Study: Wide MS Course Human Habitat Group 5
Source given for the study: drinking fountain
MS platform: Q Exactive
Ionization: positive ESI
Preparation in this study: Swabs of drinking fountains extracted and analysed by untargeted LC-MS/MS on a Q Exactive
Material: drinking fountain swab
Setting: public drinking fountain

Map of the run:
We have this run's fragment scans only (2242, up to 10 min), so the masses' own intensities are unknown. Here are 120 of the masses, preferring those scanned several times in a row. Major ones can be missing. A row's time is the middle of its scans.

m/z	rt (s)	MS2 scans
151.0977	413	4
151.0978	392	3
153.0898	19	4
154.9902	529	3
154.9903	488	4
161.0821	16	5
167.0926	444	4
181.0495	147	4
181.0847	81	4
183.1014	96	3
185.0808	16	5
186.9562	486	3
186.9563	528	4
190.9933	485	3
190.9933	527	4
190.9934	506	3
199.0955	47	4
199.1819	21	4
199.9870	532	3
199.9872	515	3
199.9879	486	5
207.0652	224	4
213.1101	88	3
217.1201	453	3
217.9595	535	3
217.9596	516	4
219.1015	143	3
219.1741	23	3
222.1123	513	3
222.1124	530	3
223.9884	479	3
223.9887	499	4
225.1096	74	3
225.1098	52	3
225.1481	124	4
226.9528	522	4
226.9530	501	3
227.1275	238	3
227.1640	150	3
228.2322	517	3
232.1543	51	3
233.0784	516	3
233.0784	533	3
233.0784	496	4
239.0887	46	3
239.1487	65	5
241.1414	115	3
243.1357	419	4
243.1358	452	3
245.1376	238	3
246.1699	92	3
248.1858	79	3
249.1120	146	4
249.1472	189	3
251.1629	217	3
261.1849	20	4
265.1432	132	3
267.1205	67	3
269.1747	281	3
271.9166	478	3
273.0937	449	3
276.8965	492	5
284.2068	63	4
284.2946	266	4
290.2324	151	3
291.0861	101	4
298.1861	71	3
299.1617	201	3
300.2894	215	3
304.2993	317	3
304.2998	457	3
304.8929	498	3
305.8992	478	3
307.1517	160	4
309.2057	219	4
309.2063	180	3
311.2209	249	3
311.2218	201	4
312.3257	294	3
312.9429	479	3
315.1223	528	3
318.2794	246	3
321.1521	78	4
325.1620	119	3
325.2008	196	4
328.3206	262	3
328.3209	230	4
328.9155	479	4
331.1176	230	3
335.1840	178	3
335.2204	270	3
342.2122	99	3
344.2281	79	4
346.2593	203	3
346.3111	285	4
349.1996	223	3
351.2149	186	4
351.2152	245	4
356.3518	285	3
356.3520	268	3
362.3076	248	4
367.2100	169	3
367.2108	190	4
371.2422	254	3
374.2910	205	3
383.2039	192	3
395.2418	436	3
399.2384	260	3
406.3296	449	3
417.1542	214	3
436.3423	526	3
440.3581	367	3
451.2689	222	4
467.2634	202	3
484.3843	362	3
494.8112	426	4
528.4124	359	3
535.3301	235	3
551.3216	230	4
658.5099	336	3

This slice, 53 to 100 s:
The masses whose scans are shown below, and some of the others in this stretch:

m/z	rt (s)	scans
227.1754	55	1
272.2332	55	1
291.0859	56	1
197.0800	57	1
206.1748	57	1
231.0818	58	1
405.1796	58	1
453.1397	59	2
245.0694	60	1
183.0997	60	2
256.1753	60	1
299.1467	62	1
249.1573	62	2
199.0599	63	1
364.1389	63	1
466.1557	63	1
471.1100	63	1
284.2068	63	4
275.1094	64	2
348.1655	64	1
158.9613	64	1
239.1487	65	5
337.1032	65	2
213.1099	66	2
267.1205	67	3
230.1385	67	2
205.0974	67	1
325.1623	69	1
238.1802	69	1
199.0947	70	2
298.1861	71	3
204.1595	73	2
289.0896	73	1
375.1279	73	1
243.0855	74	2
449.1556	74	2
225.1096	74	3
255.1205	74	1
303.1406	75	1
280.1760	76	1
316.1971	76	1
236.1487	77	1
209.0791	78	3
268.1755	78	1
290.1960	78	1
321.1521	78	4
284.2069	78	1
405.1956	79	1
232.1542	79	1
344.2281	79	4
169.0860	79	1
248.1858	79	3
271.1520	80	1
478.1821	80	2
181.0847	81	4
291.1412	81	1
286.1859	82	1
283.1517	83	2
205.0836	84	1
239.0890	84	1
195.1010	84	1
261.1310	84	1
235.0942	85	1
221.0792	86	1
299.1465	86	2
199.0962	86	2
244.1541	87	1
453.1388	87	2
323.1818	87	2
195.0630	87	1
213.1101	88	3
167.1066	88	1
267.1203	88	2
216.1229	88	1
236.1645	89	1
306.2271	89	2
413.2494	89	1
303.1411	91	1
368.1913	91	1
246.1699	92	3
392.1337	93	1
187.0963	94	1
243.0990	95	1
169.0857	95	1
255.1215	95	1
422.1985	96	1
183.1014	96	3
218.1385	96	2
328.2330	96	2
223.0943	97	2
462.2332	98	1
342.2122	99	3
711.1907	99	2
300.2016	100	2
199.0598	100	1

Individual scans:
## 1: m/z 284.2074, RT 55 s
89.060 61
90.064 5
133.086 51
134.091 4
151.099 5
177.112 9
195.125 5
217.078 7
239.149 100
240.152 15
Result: [M+NH4]+ of C12H26O6; best candidate, uncertain: 3,6,9,12,15-Pentaoxaheptadecan-1-ol, CCOCCOCCOCCOCCOCCO. Class: Organooxygen compounds.
Peak formulas, by exact mass: 89.060: C4H9O2+ | 133.086: C6H13O3+ | 239.149: C10H23O6+ (C2H7N lost)
Ranked candidates for C12H26O6 [M+NH4]+: 0.54 3,6,9,12,15-Pentaoxaheptadecan-1-ol, CCOCCOCCOCCOCCOCCO | 0.46 something else

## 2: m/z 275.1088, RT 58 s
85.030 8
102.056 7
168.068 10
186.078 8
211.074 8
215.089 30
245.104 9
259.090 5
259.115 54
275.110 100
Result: Ion formula probably C10H20NaO7+. This scan alone may not settle the call.

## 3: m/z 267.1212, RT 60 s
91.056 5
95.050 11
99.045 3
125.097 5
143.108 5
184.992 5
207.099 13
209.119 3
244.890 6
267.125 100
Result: Fragments with one fitting formula: 95.050 C6H7O+.

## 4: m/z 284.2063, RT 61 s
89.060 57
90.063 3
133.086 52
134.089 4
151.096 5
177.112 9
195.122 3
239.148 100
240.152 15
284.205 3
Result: [M+NH4]+ of C12H26O6; best candidate, uncertain: 3,6,9,12,15-Pentaoxaheptadecan-1-ol, CCOCCOCCOCCOCCOCCO. Class: Organooxygen compounds.
Peak formulas, by exact mass: 89.060: C4H9O2+ | 133.086: C6H13O3+ | 151.096: C6H15O4+ (C6H15NO2 lost) | 239.148: C10H23O6+ (C2H7N lost) | 284.205: C12H30NO6+ precursor
Ranked candidates for C12H26O6 [M+NH4]+: 0.55 3,6,9,12,15-Pentaoxaheptadecan-1-ol, CCOCCOCCOCCOCCOCCO | 0.45 something else

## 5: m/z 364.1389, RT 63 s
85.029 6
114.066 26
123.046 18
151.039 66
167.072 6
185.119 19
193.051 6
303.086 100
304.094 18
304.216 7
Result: Ion formula probably C18H22NO7+.
Peak formulas, by exact mass: 151.039: C8H7O3+ | 185.119: C13H15N+• | 303.086: C16H15O6+ (C2H7NO lost) | 304.094: C16H16O6+•

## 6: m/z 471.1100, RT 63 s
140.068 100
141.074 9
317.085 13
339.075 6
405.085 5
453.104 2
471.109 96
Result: The ion is C18H24NaO13+. Another ion of the same compound would help confirm this.

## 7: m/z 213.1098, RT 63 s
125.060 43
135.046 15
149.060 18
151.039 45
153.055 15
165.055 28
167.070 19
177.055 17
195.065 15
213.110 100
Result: Ion formula probably C9H18NaO4+. This spectrum alone may not be enough to confirm it.

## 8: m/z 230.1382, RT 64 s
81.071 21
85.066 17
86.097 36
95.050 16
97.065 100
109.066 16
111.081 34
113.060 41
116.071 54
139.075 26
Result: The ion is C11H20NO4+. This scan alone may not settle the call.
Peak formulas, by exact mass: 97.065: C6H9O+ (C5H11NO3 lost) | 111.081: C7H11O+ (C4H9NO3 lost) | 113.060: C6H9O2+ (C5H11NO2 lost) | 139.075: C8H11O2+ (C3H9NO2 lost)

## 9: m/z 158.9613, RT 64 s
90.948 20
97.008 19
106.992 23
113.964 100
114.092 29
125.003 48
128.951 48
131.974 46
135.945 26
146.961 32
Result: Likely salt cluster ion.

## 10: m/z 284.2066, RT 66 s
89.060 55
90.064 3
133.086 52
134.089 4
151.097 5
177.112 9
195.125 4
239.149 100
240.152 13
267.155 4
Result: [M+NH4]+ of C12H26O6; best candidate, uncertain: 3,6,9,12,15-Pentaoxaheptadecan-1-ol, CCOCCOCCOCCOCCOCCO. Class: Organooxygen compounds.
Peak formulas, by exact mass: 89.060: C4H9O2+ | 133.086: C6H13O3+ | 151.097: C6H15O4+ (C6H15NO2 lost) | 239.149: C10H23O6+ (C2H7N lost)
Ranked candidates for C12H26O6 [M+NH4]+: 0.54 3,6,9,12,15-Pentaoxaheptadecan-1-ol, CCOCCOCCOCCOCCOCCO | 0.46 something else

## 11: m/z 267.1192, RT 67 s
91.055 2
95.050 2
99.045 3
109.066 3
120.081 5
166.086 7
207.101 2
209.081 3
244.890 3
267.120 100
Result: Not annotated.

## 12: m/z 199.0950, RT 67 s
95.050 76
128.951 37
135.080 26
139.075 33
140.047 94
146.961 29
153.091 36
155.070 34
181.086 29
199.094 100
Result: Precursor loses H2O to 181.086, CH2O2 to 153.091. Fragments with one fitting formula: 155.070 C8H11O3+, 135.080 C9H11O+, 95.050 C6H7O+.

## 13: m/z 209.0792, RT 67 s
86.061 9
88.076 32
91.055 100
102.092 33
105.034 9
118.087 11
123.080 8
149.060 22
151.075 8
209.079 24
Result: Ion formula probably C9H14NaO4+. Possibly formed in the source.
Peak formulas, by exact mass: 91.055: C7H7+ | 105.034: C7H5O+ | 123.080: C8H11O+ (CH3NaO3 lost) | 149.060: C9H9O2+ | 151.075: C9H11O2+ | 209.079: C9H14NaO4+ precursor

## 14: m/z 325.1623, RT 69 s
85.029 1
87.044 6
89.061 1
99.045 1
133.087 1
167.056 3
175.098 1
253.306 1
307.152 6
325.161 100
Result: Ion formula probably C15H26NaO6+. This spectrum alone may not be enough to confirm it.
Peak formulas, by exact mass: 87.044: C4H7O2+ | 167.056: C5H11O6+ (C10H15Na lost) | 307.152: C15H24NaO5+ (H2O lost) | 325.161: C15H26NaO6+ precursor

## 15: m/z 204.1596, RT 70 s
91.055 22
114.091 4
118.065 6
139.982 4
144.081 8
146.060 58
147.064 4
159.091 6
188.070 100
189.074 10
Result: Ion formula probably C10H22NO3+. This spectrum alone may not be enough to confirm it. Much of the strong signal is not assigned to this ion.

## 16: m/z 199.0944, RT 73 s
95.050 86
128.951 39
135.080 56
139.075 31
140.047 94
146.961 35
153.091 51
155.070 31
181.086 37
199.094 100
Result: Ion formula probably C8H16NaO4+. Another ion of the same compound would help confirm this.

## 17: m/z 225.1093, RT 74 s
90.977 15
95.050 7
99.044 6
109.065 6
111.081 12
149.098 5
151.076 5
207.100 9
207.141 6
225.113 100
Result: Precursor loses H2O to 207.100. Fragments with one fitting formula: 151.076 C9H11O2+, 111.081 C7H11O+, 99.044 C5H7O2+.

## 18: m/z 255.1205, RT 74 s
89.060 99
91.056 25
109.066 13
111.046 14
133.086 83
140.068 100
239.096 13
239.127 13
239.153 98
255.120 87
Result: Fragments with one fitting formula: 133.086 C6H13O3+, 89.060 C4H9O2+. Possible markers: 133.086 (polyethylene glycol unit), 89.060 (polyethylene glycol unit).

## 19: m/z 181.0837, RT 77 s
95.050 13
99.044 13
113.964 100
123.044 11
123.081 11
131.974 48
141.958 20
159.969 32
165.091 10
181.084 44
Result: The ion is C8H14NaO3+. Another ion of the same compound would help confirm this. Much of the strong signal is not assigned to this ion.

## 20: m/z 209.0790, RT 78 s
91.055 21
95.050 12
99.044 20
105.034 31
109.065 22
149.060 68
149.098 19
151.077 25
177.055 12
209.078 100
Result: Fragments with one fitting formula: 109.065 C7H9O+, 99.044 C5H7O2+, 95.050 C6H7O+.

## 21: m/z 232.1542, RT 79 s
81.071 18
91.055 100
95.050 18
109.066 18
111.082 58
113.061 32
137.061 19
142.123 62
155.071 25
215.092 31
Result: The ion is C11H22NO4+.

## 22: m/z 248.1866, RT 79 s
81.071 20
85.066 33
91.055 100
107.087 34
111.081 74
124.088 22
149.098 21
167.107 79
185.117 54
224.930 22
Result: Ion formula probably C12H26NO4+. This scan alone may not settle the call.
Peak formulas, by exact mass: 91.055: C7H7+ | 111.081: C7H11O+ | 167.107: C10H15O2+ | 185.117: C10H17O3+

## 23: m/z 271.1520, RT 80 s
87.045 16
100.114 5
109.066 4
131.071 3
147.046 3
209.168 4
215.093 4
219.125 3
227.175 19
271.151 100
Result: Likely inorganic or metal-containing ion. This scan alone may not settle the call.

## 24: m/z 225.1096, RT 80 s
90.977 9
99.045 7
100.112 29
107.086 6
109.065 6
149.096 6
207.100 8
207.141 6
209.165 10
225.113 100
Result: Precursor loses H2O to 207.100. Fragments with one fitting formula: 99.045 C5H7O2+.

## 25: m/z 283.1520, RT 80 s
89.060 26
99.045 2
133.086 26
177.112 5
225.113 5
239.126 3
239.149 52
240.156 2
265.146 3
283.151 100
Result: Ion formula probably C13H24NaO5+. This scan alone may not settle the call.
Peak formulas, by exact mass: 89.060: C4H9O2+ (C9H15NaO3 lost) | 133.086: C6H13O3+ (C7H11NaO2 lost) | 177.112: C8H17O4+ (C5H7NaO lost) | 239.126: C11H20NaO4+ (C2H4O lost) | 283.151: C13H24NaO5+ precursor

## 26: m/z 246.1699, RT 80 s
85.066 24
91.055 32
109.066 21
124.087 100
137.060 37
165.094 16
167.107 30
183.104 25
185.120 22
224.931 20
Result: Ion formula probably C12H24NO4+.

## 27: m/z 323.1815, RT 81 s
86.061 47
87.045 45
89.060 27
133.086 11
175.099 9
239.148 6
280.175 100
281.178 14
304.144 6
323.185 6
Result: Precursor loses HNCO to 280.175. Fragments with one fitting formula: 133.086 C6H13O3+, 89.060 C4H9O2+, 87.045 C4H7O2+, 86.061 C4H8NO+. Possible markers: 89.060 (polyethylene glycol unit). Ranked ion formulas (unconfirmed): C13H27N2O7+ 0.34.

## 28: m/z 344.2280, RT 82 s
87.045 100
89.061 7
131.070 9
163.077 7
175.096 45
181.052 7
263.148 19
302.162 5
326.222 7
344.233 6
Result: Likely heptaethylene glycol, OCCOCCOCCOCCOCCOCCOCCO (C14H30O8, [M+NH4]+).
Peak formulas, by exact mass: 87.045: C4H7O2+ | 131.070: C6H11O3+ | 175.096: C8H15O4+ | 263.148: C12H23O6+
Ranked candidates for C14H30O8 [M+NH4]+: 0.72 heptaethylene glycol, OCCOCCOCCOCCOCCOCCOCCO | 0.28 something else

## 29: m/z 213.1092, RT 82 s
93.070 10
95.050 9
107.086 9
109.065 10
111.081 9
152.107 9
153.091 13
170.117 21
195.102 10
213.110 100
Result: Unassigned.

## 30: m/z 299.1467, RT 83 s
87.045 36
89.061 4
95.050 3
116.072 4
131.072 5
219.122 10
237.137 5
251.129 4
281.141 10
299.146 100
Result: Ion formula probably C13H24NaO6+. This scan alone may not settle the call.
Peak formulas, by exact mass: 87.045: C4H7O2+ | 219.122: C10H19O5+ (C3H5NaO lost) | 299.146: C13H24NaO6+ precursor

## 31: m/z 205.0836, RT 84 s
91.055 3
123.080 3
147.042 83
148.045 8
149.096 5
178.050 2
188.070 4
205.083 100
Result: Ion formula probably C10H14NaO3+.
Peak formulas, by exact mass: 147.042: C7H8NaO2+ (C3H6O lost) | 205.083: C10H14NaO3+ precursor

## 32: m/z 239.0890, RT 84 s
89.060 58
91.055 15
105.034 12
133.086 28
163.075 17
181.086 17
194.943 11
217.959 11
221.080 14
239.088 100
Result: Ion C10H16NaO5+, likely [M+Na]+ of C10H16O5; structure open. This scan alone may not settle the call.
Peak formulas, by exact mass: 89.060: C4H9O2+ (C6H7NaO3 lost) | 91.055: C7H7+ | 105.034: C7H5O+ | 133.086: C6H13O3+ (C4H3NaO2 lost) | 163.075: C10H11O2+ | 181.086: C10H13O3+ | 239.088: C10H16NaO5+ precursor

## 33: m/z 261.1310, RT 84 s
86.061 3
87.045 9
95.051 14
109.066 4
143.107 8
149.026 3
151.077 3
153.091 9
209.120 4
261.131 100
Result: The ion is C10H22NaO6+. Another ion of the same compound would help confirm this.

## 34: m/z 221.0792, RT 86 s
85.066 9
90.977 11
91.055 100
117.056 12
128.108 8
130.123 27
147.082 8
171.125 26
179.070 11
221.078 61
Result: Ion formula probably C10H14NaO4+. This scan alone may not settle the call.
Peak formulas, by exact mass: 91.055: C7H7+ (C3H7NaO4 lost) | 179.070: C10H11O3+ | 221.078: C10H14NaO4+ precursor

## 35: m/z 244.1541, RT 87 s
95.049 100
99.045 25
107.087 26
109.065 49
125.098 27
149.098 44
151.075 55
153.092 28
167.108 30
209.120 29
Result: Ion C12H22NO4+, likely [M+NH4]+ of C12H18O4; structure open.

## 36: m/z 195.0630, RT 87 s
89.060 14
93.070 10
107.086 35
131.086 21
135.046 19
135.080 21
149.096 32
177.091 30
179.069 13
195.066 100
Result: Fragments with one fitting formula: 93.070 C7H9+, 89.060 C4H9O2+. Possible markers: 89.060 (polyethylene glycol unit).

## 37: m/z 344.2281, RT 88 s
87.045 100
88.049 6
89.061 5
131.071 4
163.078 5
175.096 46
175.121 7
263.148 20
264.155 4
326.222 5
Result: Likely heptaethylene glycol, OCCOCCOCCOCCOCCOCCOCCO (C14H30O8, [M+NH4]+). Class: Organooxygen compounds. This scan alone may not settle the call.
Peak formulas, by exact mass: 87.045: C4H7O2+ | 175.096: C8H15O4+ | 263.148: C12H23O6+
Ranked candidates for C14H30O8 [M+NH4]+: 0.84 heptaethylene glycol, OCCOCCOCCOCCOCCOCCOCCO | 0.16 something else

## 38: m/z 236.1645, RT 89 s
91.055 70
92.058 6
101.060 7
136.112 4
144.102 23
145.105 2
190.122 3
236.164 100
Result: Ion C14H22NO2+, likely [M]+ of C14H22NO2; structure open.
Peak formulas, by exact mass: 91.055: C7H7+ (C7H15NO2 lost) | 101.060: C5H9O2+ (C9H13N lost) | 136.112: C9H14N+ (C5H8O2 lost) | 144.102: C7H14NO2+ (C7H8 lost) | 190.122: C12H16NO+ (C2H6O lost) | 236.164: C14H22NO2+ precursor
Ranked candidates for C14H22NO2 [M]+: 0.17 C[N+](C)(CCCCC(=O)O)Cc1ccccc1 (in silico) | 0.83 something else

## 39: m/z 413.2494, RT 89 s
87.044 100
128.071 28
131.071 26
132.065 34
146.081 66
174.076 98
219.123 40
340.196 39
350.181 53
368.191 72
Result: Fragments with one fitting formula: 146.081 C6H12NO3+, 132.065 C5H10NO3+, 131.071 C6H11O3+, 128.071 C6H10NO2+, 87.044 C4H7O2+.

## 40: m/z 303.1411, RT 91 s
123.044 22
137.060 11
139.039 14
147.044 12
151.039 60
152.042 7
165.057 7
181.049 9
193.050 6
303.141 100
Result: Fragments with one fitting formula: 123.044 C7H7O2+. Ranked ion formulas (unconfirmed): C12H24NaO7+ 0.13.

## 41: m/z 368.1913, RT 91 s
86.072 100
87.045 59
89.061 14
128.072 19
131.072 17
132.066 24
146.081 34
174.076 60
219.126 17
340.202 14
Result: Fragments with one fitting formula: 146.081 C6H12NO3+, 132.066 C5H10NO3+, 87.045 C4H7O2+.

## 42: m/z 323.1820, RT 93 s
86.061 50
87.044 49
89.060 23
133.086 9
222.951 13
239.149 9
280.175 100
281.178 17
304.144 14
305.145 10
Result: Fragments with one fitting formula: 133.086 C6H13O3+, 89.060 C4H9O2+, 87.044 C4H7O2+, 86.061 C4H8NO+. Possible markers: 89.060 (polyethylene glycol unit). Ranked ion formulas (unconfirmed): C13H27N2O7+ 0.09.

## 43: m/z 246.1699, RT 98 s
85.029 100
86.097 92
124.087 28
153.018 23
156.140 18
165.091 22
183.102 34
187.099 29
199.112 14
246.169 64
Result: The ion is C12H24NO4+.

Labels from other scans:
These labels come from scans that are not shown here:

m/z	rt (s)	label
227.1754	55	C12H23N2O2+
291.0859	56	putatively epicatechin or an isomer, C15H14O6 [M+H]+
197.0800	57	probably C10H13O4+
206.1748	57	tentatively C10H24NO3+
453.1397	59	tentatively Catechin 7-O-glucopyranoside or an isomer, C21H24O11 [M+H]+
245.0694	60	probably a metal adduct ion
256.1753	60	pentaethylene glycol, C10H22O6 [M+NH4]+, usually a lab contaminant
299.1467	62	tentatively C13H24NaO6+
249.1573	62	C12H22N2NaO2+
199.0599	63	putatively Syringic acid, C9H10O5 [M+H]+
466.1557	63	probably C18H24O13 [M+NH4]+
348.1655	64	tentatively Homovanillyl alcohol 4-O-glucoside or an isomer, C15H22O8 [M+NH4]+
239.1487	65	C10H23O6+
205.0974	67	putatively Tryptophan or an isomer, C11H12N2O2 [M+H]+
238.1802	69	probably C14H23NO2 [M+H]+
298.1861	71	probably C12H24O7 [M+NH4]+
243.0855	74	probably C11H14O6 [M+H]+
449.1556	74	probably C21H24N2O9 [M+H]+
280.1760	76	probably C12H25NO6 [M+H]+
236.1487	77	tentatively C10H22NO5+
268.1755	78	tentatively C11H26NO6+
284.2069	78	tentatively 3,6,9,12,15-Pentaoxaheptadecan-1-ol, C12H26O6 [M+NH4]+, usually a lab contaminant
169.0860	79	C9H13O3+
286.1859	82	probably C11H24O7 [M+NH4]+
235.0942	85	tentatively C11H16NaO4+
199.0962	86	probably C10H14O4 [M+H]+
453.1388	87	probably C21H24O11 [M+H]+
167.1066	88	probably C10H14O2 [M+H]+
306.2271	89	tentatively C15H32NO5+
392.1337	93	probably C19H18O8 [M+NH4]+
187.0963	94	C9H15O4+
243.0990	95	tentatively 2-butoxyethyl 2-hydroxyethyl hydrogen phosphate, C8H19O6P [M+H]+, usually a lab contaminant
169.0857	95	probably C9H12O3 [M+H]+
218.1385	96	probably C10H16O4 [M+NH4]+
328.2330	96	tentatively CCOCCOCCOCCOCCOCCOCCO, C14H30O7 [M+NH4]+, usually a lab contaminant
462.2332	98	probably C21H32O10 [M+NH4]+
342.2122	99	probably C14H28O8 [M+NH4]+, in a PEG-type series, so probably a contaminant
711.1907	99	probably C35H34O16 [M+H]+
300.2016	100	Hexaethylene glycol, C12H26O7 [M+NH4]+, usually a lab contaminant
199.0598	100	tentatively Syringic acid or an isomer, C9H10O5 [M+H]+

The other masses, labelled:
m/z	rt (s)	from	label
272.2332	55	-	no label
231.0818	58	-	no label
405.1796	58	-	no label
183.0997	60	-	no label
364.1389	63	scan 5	tentatively C18H22NO7+
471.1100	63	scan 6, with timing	probably [M+Na]+ of the molecule that gives 466.1557 (C18H24O13)
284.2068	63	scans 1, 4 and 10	tentatively 3,6,9,12,15-Pentaoxaheptadecan-1-ol, C12H26O6 [M+NH4]+, usually a lab contaminant
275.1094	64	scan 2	tentatively C10H20NaO7+
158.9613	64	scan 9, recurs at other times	probably a salt cluster ion (perhaps background, or a peak's tail)
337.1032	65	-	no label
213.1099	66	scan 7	tentatively C9H18NaO4+
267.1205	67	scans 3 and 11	no label
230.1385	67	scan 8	probably C11H20NO4+
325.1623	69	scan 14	tentatively C15H26NaO6+
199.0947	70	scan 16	tentatively C8H16NaO4+
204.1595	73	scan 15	tentatively C10H22NO3+ (the spectrum may be mixed)
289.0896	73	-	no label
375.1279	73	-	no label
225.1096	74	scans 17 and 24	no label
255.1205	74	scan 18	no label
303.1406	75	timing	probably [M+Na]+ of the molecule that gives 298.1861 (C12H24O7)
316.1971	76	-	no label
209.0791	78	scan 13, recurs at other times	tentatively C9H14NaO4+ (perhaps background, or a peak's tail)
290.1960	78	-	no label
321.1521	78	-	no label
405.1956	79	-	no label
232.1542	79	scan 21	probably C11H22NO4+
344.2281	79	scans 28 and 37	likely heptaethylene glycol, C14H30O8 [M+NH4]+, usually a lab contaminant
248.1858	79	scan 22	tentatively C12H26NO4+
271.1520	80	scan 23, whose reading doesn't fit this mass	no label
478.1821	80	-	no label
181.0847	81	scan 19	probably C8H14NaO3+ (the spectrum may be mixed)
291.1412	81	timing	probably [M+Na]+ of the molecule that gives 286.1859 (C11H24O7)
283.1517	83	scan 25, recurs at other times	tentatively C13H24NaO5+ (perhaps background, or a peak's tail)
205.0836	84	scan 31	tentatively C10H14NaO3+
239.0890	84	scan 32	probably C10H16O5 [M+Na]+
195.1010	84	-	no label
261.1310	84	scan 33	probably C10H22NaO6+
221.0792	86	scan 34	tentatively C10H14NaO4+
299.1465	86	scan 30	tentatively C13H24NaO6+
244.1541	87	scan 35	probably C12H18O4 [M+NH4]+
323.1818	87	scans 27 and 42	no label
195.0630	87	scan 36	no label
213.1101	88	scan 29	no label
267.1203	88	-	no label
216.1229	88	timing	probably [M+NH4]+ of the molecule that gives 199.0962 (C10H14O4)
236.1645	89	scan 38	probably C14H22NO2 [M]+
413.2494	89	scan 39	no label
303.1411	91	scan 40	no label
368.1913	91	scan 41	no label
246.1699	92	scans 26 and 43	tentatively C12H24NO4+
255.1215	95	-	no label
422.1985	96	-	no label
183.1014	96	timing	probably [M+H-H2O]+ of the molecule that gives 218.1385 (C10H16O4)
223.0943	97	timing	probably [M+Na]+ of the molecule that gives 218.1385 (C10H16O4)

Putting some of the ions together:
- At 63 s, 2 masses probably come from one molecule, C18H24O13: 466.1557 [M+NH4]+ and 471.1100 [M+Na]+.
- At 71 s, 2 masses probably come from one molecule, C12H24O7: 298.1861 [M+NH4]+ and 303.1406 [M+Na]+.
- At 82 s, 2 masses probably come from one molecule, C11H24O7: 286.1859 [M+NH4]+ and 291.1412 [M+Na]+.
- At 86 s, 2 masses probably come from one molecule, C10H14O4: 199.0962 [M+H]+ and 216.1229 [M+NH4]+.
- At 96 s, 3 masses probably come from one molecule, C10H16O4: 218.1385 [M+NH4]+, 223.0943 [M+Na]+ and 183.1014 [M+H-H2O]+.